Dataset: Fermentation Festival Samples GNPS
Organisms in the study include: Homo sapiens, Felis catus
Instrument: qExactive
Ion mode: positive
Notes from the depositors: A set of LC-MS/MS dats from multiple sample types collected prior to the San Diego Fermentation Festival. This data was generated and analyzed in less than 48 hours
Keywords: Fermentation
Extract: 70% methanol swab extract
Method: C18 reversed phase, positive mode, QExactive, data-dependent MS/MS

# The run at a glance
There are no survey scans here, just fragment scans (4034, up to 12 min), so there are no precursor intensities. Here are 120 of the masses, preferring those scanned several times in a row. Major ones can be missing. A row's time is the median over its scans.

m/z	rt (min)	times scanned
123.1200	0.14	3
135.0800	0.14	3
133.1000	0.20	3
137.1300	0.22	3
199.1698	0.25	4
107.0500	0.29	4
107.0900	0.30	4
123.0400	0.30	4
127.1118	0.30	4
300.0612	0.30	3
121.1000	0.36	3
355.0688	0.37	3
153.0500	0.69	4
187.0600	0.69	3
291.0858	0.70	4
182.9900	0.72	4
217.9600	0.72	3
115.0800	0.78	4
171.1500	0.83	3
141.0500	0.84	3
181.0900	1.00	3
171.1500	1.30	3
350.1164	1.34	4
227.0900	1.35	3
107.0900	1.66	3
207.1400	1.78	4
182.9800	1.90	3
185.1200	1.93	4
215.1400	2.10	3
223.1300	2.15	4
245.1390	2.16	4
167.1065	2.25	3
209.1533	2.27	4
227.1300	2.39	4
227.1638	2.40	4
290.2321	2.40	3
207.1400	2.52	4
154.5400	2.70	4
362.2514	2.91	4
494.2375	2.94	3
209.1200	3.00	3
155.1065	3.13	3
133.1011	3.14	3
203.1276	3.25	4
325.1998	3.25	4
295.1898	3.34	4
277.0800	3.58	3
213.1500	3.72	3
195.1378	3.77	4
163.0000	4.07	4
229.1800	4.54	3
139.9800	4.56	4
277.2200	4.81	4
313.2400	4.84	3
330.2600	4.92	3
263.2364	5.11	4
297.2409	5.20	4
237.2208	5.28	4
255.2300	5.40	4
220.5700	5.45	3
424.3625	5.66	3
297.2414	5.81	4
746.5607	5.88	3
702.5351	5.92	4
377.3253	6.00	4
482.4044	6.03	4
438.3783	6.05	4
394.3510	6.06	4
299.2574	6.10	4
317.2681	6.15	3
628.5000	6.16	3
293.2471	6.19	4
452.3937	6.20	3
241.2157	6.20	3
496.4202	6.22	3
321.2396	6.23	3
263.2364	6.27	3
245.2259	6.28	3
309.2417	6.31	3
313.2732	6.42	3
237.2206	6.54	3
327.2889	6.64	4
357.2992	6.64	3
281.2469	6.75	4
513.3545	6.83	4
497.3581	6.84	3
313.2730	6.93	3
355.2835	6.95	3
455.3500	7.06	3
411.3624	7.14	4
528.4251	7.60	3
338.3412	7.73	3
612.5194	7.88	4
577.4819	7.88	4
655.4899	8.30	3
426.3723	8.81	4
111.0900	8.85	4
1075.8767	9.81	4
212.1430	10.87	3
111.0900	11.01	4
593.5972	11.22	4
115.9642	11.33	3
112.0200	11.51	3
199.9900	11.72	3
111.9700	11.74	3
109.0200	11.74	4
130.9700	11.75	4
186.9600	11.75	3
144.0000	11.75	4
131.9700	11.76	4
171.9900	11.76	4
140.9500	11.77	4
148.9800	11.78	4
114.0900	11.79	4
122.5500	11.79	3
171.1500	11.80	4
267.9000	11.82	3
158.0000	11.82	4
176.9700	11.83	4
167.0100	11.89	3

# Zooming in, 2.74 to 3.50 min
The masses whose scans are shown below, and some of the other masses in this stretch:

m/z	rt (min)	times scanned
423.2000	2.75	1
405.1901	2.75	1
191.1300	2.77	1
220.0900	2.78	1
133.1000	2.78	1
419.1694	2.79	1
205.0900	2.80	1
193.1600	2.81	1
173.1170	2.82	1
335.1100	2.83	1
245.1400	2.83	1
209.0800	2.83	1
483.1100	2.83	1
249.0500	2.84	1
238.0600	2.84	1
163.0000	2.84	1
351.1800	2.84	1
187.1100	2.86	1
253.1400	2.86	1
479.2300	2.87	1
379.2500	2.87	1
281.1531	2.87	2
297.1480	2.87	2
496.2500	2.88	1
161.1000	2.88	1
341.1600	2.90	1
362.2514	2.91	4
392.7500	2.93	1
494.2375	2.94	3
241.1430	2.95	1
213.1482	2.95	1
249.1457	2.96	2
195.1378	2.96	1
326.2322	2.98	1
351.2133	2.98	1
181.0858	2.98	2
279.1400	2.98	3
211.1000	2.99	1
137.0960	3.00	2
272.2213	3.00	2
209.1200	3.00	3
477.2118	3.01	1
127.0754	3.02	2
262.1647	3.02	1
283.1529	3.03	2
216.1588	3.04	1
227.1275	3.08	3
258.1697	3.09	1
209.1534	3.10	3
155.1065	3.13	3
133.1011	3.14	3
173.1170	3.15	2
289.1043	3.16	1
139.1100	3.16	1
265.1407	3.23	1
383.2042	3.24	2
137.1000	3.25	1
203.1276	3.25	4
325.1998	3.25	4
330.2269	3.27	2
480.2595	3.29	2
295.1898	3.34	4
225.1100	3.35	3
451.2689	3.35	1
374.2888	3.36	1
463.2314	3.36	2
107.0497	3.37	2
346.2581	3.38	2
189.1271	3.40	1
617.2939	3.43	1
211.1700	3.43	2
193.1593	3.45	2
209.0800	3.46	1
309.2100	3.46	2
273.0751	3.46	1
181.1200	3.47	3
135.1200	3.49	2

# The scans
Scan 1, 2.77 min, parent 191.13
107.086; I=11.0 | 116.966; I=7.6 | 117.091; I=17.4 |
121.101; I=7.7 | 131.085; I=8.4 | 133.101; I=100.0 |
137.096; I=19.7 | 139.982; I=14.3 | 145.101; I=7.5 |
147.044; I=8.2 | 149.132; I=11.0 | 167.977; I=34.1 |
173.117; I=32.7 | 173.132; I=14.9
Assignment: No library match. No formula scored well. By mass alone: 149.132 C11H17+, 145.101 C11H13+, 137.096 C9H13O+, 133.101 C10H13+, 131.085 C10H11+.

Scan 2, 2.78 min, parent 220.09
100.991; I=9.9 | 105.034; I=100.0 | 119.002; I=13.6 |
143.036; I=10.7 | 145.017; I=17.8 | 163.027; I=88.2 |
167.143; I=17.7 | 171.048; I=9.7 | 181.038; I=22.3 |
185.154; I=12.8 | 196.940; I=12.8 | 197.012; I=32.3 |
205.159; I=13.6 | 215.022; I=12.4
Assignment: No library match. No formula scored well.

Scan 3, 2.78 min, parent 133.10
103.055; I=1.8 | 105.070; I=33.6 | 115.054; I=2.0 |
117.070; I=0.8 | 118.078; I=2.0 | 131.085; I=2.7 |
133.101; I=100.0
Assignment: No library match. No formula scored well. By mass alone: 131.085 C10H11+, 105.070 C8H9+, 103.055 C8H7+.

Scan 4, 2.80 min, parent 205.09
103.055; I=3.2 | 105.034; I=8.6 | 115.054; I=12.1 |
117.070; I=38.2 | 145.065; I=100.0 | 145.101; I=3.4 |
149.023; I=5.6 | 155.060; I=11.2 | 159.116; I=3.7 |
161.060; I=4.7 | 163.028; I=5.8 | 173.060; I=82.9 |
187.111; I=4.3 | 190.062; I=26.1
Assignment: Reads as calcium adduct ion (CaC11H17O+).

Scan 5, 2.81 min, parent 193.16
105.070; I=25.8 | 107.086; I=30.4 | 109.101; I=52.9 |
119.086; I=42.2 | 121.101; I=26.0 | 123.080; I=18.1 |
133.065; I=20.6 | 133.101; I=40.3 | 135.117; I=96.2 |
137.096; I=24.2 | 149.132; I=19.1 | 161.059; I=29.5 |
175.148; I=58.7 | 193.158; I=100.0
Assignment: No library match. No formula scored well. By mass alone: 149.132 C11H17+, 137.096 C9H13O+, 135.117 C10H15+, 133.101 C10H13+, 123.080 C8H11O+, 119.086 C9H11+, 109.101 C8H13+, 107.086 C8H11+, 105.070 C8H9+.

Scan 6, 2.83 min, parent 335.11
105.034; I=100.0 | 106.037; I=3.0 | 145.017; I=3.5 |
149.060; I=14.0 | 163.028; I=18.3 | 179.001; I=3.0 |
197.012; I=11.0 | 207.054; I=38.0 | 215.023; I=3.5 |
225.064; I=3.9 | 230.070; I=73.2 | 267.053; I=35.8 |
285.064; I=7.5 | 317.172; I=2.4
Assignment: Reads as metal adduct ion.

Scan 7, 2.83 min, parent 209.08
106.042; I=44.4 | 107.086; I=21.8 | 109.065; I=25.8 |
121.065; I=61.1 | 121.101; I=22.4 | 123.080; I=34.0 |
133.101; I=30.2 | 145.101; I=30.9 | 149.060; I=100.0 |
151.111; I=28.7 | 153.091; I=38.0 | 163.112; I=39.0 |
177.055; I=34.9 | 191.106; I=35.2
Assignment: Neutral formula C11H14O5 ([M+H-H2O]+); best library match Genipin, SMILES COC(=O)C1=COC(O)C2C(CO)=CCC12.
Peak assignments: 177.055: C10H9O3+ (loss of CH4O); 153.091: C9H13O2+ (loss of C2O2); 149.060: C9H9O2+ (loss of C2H4O2); 123.080: C8H11O+ (loss of C3H2O3); 121.065: C8H9O+ (loss of C3H4O3); 109.065: C7H9O+; 107.086: C8H11+; 106.042: C7H6O+•

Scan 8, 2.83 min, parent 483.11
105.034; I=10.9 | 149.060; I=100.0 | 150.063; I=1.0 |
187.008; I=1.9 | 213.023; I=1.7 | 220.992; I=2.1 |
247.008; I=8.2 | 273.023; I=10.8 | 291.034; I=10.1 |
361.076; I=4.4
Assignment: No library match. No formula scored well.

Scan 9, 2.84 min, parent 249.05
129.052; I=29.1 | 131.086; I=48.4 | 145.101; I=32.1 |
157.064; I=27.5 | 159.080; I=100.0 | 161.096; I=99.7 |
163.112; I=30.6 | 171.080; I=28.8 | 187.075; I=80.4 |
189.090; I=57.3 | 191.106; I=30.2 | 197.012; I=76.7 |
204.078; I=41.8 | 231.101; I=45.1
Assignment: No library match. No formula scored well.

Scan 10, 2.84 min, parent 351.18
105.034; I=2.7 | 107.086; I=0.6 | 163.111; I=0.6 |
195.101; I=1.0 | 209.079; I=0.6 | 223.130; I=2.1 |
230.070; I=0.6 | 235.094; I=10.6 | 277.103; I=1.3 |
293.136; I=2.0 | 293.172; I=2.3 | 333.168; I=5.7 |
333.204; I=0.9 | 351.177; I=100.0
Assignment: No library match. No formula scored well. By mass alone: 107.086 C8H11+.

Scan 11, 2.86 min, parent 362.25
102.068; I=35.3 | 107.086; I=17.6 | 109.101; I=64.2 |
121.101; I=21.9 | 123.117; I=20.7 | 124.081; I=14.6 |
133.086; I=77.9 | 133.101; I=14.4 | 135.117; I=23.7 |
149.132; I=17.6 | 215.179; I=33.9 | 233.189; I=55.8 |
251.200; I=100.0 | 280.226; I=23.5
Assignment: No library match. No formula scored well. By mass alone: 149.132 C11H17+, 135.117 C10H15+, 133.101 C10H13+, 133.086 C6H13O3+, 123.117 C9H15+, 109.101 C8H13+, 107.086 C8H11+. Commonly read as 133.086 (polyethylene glycol unit), though other structures fit.

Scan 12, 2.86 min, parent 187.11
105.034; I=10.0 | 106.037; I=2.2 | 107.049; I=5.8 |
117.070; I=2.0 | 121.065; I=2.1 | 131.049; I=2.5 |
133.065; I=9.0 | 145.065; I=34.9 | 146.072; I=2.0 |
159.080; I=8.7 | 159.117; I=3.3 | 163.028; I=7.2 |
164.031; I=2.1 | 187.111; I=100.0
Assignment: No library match. No formula scored well. By mass alone: 159.117 C12H15+, 121.065 C8H9O+, 117.070 C9H9+, 107.049 C7H7O+.

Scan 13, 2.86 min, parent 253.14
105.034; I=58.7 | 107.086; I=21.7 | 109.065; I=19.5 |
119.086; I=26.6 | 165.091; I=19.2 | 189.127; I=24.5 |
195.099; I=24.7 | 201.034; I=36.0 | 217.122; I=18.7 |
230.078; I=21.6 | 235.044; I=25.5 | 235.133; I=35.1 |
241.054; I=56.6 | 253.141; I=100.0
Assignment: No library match. No formula scored well.

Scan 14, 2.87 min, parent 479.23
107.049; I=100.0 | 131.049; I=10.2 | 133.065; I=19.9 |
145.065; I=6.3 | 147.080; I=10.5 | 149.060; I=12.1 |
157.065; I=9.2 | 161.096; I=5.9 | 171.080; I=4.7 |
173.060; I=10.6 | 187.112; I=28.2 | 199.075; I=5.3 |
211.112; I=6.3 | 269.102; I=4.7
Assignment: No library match. No formula scored well. By mass alone: 107.049 C7H7O+.

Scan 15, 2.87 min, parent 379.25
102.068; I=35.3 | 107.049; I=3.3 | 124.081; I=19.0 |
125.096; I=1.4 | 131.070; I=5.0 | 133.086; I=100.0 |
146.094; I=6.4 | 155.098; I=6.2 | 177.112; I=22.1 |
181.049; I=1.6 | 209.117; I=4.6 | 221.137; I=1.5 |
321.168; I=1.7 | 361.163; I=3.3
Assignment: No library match. No formula scored well. By mass alone: 133.086 C6H13O3+. Commonly read as 133.086 (polyethylene glycol unit), though other structures fit.

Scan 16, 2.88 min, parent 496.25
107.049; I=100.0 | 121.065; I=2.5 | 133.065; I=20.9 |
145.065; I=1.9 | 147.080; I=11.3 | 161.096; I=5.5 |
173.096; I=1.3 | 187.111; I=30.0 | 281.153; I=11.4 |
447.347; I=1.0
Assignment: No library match. No formula scored well. By mass alone: 107.049 C7H7O+.

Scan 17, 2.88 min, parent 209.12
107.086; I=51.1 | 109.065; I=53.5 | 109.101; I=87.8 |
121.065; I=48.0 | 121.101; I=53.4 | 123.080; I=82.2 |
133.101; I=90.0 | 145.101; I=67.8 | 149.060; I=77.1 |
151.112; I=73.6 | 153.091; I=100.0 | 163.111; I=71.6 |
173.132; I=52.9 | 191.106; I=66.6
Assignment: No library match. No formula scored well.

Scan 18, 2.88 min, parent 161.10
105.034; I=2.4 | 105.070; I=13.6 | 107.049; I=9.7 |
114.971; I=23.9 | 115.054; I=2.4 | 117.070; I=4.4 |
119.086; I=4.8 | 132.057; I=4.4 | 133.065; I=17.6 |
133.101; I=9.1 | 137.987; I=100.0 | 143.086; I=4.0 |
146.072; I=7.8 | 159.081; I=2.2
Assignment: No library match. No formula scored well.

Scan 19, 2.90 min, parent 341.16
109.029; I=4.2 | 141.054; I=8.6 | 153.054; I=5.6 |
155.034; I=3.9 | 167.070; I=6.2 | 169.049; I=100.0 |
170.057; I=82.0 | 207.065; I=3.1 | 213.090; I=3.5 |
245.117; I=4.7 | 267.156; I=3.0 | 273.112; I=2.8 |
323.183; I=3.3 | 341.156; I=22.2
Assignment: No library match. No formula scored well.

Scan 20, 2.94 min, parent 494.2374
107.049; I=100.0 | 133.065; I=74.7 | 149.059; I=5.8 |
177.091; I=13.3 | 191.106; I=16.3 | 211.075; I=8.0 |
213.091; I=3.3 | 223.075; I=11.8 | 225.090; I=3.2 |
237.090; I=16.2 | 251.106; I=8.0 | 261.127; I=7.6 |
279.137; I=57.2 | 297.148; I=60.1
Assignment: Tentative: 1,7-bis(4-hydroxyphenyl)-5-[(2R,3R,4S,5S,6R)-3,4,5-trihydroxy-6-(hydroxymethyl)oxan-2-yl]oxyheptan-3-one (C25H32O9, [M+NH4]+), O=C(CCc1ccc(O)cc1)CC(CCc1ccc(O)cc1)OC1OC(CO)C(O)C(O)C1O, or a close isomer. Compound class: Diarylheptanoids.
Peak assignments: 297.148: C19H21O3+; 191.106: C12H15O2+; 177.091: C11H13O2+; 149.059: C9H9O2+; 133.065: C9H9O+; 107.049: C7H7O+

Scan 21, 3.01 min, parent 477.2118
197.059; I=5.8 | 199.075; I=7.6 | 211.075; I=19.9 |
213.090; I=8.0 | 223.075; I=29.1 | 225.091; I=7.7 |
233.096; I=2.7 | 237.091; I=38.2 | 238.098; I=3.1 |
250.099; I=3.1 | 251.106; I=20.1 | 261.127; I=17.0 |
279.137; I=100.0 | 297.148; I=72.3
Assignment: Appears at about the same time as scan 20, and together they fit one molecule, C25H32O9, as [M+NH4]+ there and [M+H]+ here. Going by this scan only: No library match. No formula scored well.

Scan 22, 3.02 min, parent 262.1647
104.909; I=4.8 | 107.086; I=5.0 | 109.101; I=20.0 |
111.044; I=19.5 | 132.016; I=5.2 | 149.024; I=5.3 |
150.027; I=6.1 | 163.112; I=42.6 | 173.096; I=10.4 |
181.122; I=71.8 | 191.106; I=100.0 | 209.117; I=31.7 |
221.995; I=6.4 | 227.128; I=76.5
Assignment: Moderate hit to 4-Oxododecanedioic acid, O=C(O)CCCCCCCC(=O)CCC(=O)O; C12H20O5 as [M+NH4]+. The formula is firmer than the structure. In shorthand, FA 12:2;O3.
Peak assignments: 227.128: C12H19O4+ (loss of H2O + NH3); 209.117: C12H17O3+ (loss of 2 H2O + NH3); 191.106: C12H15O2+; 181.122: C11H17O2+; 173.096: C12H13O+; 163.112: C11H15O+; 111.044: C6H7O2+; 109.101: C8H13+; 107.086: C8H11+

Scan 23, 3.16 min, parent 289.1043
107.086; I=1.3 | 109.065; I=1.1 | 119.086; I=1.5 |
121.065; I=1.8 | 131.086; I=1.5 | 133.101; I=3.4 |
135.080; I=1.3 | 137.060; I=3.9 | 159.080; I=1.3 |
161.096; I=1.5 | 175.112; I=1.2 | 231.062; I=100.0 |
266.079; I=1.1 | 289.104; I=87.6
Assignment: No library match. No formula scored well.

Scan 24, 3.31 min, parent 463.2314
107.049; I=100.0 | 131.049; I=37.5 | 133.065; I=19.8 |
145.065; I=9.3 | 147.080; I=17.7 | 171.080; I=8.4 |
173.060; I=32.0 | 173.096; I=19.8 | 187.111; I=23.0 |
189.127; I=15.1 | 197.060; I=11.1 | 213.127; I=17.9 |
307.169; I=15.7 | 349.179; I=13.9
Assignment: [M+H]+, C25H34O8, OCC1OC(OC(CCCCc2ccc(O)cc2)CCc2ccc(O)cc2)C(O)C(O)C1O, 2-[1,7-bis(4-hydroxyphenyl)heptan-3-yloxy]-6-(hydroxymethyl)oxane-3,4,5-triol [level 2] No standard was run, so an isomer is possible. Class: Phenylpropanoids and polyketides / Diarylheptanoids.
Peak assignments: 349.179: C23H25O3+; 213.127: C15H17O+; 197.060: C13H9O2+; 189.127: C13H17O+; 187.111: C13H15O+; 173.096: C12H13O+; 173.060: C11H9O2+; 171.080: C12H11O+; 147.080: C10H11O+; 145.065: C10H9O+; 133.065: C9H9O+; 131.049: C9H7O+; 107.049: C7H7O+

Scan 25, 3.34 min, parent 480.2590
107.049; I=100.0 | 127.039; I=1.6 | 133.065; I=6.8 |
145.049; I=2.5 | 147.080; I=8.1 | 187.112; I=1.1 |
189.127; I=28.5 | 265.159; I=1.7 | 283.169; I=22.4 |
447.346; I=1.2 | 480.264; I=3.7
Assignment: [M+NH4]+, C25H34O8, OCC1OC(OC(CCCCc2ccc(O)cc2)CCc2ccc(O)cc2)C(O)C(O)C1O, 2-[1,7-bis(4-hydroxyphenyl)heptan-3-yloxy]-6-(hydroxymethyl)oxane-3,4,5-triol [level 2] Isomers are not excluded.
Peak assignments: 480.264: precursor; 283.169: C19H23O2+; 189.127: C13H17O+; 147.080: C10H11O+; 133.065: C9H9O+; 107.049: C7H7O+

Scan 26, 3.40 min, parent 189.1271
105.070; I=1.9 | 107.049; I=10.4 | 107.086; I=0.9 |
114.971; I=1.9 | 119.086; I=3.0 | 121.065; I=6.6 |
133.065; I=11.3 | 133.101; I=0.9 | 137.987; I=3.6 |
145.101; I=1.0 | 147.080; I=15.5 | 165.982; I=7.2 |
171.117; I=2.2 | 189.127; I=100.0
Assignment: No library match. No formula scored well. By mass alone: 171.117 C13H15+, 145.101 C11H13+, 133.101 C10H13+, 121.065 C8H9O+, 119.086 C9H11+, 107.086 C8H11+, 107.049 C7H7O+, 105.070 C8H9+.

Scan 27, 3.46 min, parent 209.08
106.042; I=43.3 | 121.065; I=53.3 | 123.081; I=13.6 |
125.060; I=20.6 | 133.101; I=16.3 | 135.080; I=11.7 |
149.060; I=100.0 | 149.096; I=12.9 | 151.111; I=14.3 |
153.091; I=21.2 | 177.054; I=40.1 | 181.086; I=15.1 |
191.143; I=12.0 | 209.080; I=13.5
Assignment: [M+H-H2O]+ of Genipin (C11H14O5); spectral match. COC(=O)C1=COC(O)C2C(CO)=CCC12. Compound class: Lipids and lipid-like molecules > Prenol lipids.
Peak assignments: 209.080: precursor; 181.086: C10H13O3+ (loss of CO); 177.054: C10H9O3+ (loss of CH4O); 153.091: C9H13O2+ (loss of C2O2); 149.060: C9H9O2+ (loss of C2H4O2); 135.080: C9H11O+ (loss of C2H2O3); 125.060: C7H9O2+ (loss of C4H4O2); 123.081: C8H11O+ (loss of C3H2O3); 121.065: C8H9O+ (loss of C3H4O3); 106.042: C7H6O+•

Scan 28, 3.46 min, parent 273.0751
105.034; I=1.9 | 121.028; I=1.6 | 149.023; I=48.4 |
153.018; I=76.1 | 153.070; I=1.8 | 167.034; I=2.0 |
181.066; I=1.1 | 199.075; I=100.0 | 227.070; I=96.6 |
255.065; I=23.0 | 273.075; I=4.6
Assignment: Level 3: C15H12O5 | [M+H]+ | Pinobanksin or isomer | O=C1c2c(O)cc(O)cc2OC(c2ccccc2)C1O Alternative with the same formula: O=C1C(O)c2c(O)cc(O)cc2OC1c1ccccc1.
Peak assignments: 273.075: precursor; 255.065: C15H11O4+ (loss of H2O); 227.070: C14H11O3+ (loss of CH2O2); 199.075: C13H11O2+ (loss of C2H2O3); 167.034: C8H7O4+; 153.070: C12H9+; 153.018: C7H5O4+; 149.023: C8H5O3+; 121.028: C7H5O2+; 105.034: C7H5O+

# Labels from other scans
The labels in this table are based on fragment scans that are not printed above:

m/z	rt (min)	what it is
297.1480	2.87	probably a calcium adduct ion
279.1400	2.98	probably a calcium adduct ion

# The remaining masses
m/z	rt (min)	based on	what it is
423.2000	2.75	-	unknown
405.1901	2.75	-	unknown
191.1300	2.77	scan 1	unknown
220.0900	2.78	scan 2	unknown
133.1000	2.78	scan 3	unknown
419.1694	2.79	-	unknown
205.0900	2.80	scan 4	probably a calcium adduct ion
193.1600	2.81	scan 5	unknown
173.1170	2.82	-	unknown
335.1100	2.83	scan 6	probably a metal adduct ion
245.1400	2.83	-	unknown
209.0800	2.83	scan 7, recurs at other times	putatively Genipin, C11H14O5 [M+H-H2O]+ (perhaps background, or a peak's tail)
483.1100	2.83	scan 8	unknown
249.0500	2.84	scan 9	unknown
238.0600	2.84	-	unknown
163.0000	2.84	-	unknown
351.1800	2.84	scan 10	unknown
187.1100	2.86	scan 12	unknown
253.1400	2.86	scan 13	unknown
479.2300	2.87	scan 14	unknown
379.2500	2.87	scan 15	unknown
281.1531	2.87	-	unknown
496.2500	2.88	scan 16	unknown
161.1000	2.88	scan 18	unknown
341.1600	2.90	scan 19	unknown
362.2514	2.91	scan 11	unknown
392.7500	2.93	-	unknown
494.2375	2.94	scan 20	tentatively 1,7-bis(4-hydroxyphenyl)-5-[(2R,3R,4S,5S,6R)-3,4,5-trihydroxy-6-(hydroxymethyl)oxan-2-yl]oxyheptan-3-one or an isomer, C25H32O9 [M+NH4]+
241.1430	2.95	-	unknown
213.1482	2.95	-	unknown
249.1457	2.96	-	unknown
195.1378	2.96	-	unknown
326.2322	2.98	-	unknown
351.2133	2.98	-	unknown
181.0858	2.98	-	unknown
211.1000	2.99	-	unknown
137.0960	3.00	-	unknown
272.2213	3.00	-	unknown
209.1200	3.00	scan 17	unknown
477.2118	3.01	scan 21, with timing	probably [M+H]+ of the molecule that gives 494.2375 (C25H32O9)
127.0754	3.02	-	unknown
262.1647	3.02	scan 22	tentatively 4-Oxododecanedioic acid or an isomer, C12H20O5 [M+NH4]+
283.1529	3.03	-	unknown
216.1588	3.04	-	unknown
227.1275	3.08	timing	probably [M+H-H2O]+ of the molecule that gives 262.1647 (tentatively 4-Oxododecanedioic acid or an isomer)
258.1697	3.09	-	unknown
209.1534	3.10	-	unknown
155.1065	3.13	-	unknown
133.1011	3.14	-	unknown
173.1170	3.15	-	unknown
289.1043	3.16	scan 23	unknown
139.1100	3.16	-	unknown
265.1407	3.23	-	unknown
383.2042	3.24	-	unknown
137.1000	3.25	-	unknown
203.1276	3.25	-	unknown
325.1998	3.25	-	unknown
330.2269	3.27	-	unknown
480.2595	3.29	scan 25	putatively 2-[1,7-bis(4-hydroxyphenyl)heptan-3-yloxy]-6-(hydroxymethyl)oxane-3,4,5-triol or an isomer, C25H34O8 [M+NH4]+
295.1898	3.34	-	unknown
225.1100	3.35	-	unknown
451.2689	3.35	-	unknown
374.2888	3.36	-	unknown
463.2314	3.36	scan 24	putatively 2-[1,7-bis(4-hydroxyphenyl)heptan-3-yloxy]-6-(hydroxymethyl)oxane-3,4,5-triol or an isomer, C25H34O8 [M+H]+
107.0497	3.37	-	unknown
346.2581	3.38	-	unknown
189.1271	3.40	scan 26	unknown
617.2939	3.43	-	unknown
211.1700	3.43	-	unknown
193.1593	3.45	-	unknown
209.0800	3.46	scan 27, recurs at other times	putatively Genipin, C11H14O5 [M+H-H2O]+ (perhaps background, or a peak's tail)
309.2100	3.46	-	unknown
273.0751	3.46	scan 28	tentatively Pinobanksin or an isomer, C15H12O5 [M+H]+
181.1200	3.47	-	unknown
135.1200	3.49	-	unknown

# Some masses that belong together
- At 2.94 min, 2 masses probably come from one molecule, tentatively 1,7-bis(4-hydroxyphenyl)-5-[(2R,3R,4S,5S,6R)-3,4,5-trihydroxy-6-(hydroxymethyl)oxan-2-yl]oxyheptan-3-one or an isomer (C25H32O9): 494.2375 [M+NH4]+ and 477.2118 [M+H]+.
- At 3.02 min, 2 masses probably come from one molecule, tentatively 4-Oxododecanedioic acid or an isomer (C12H20O5): 262.1647 [M+NH4]+ and 227.1275 [M+H-H2O]+.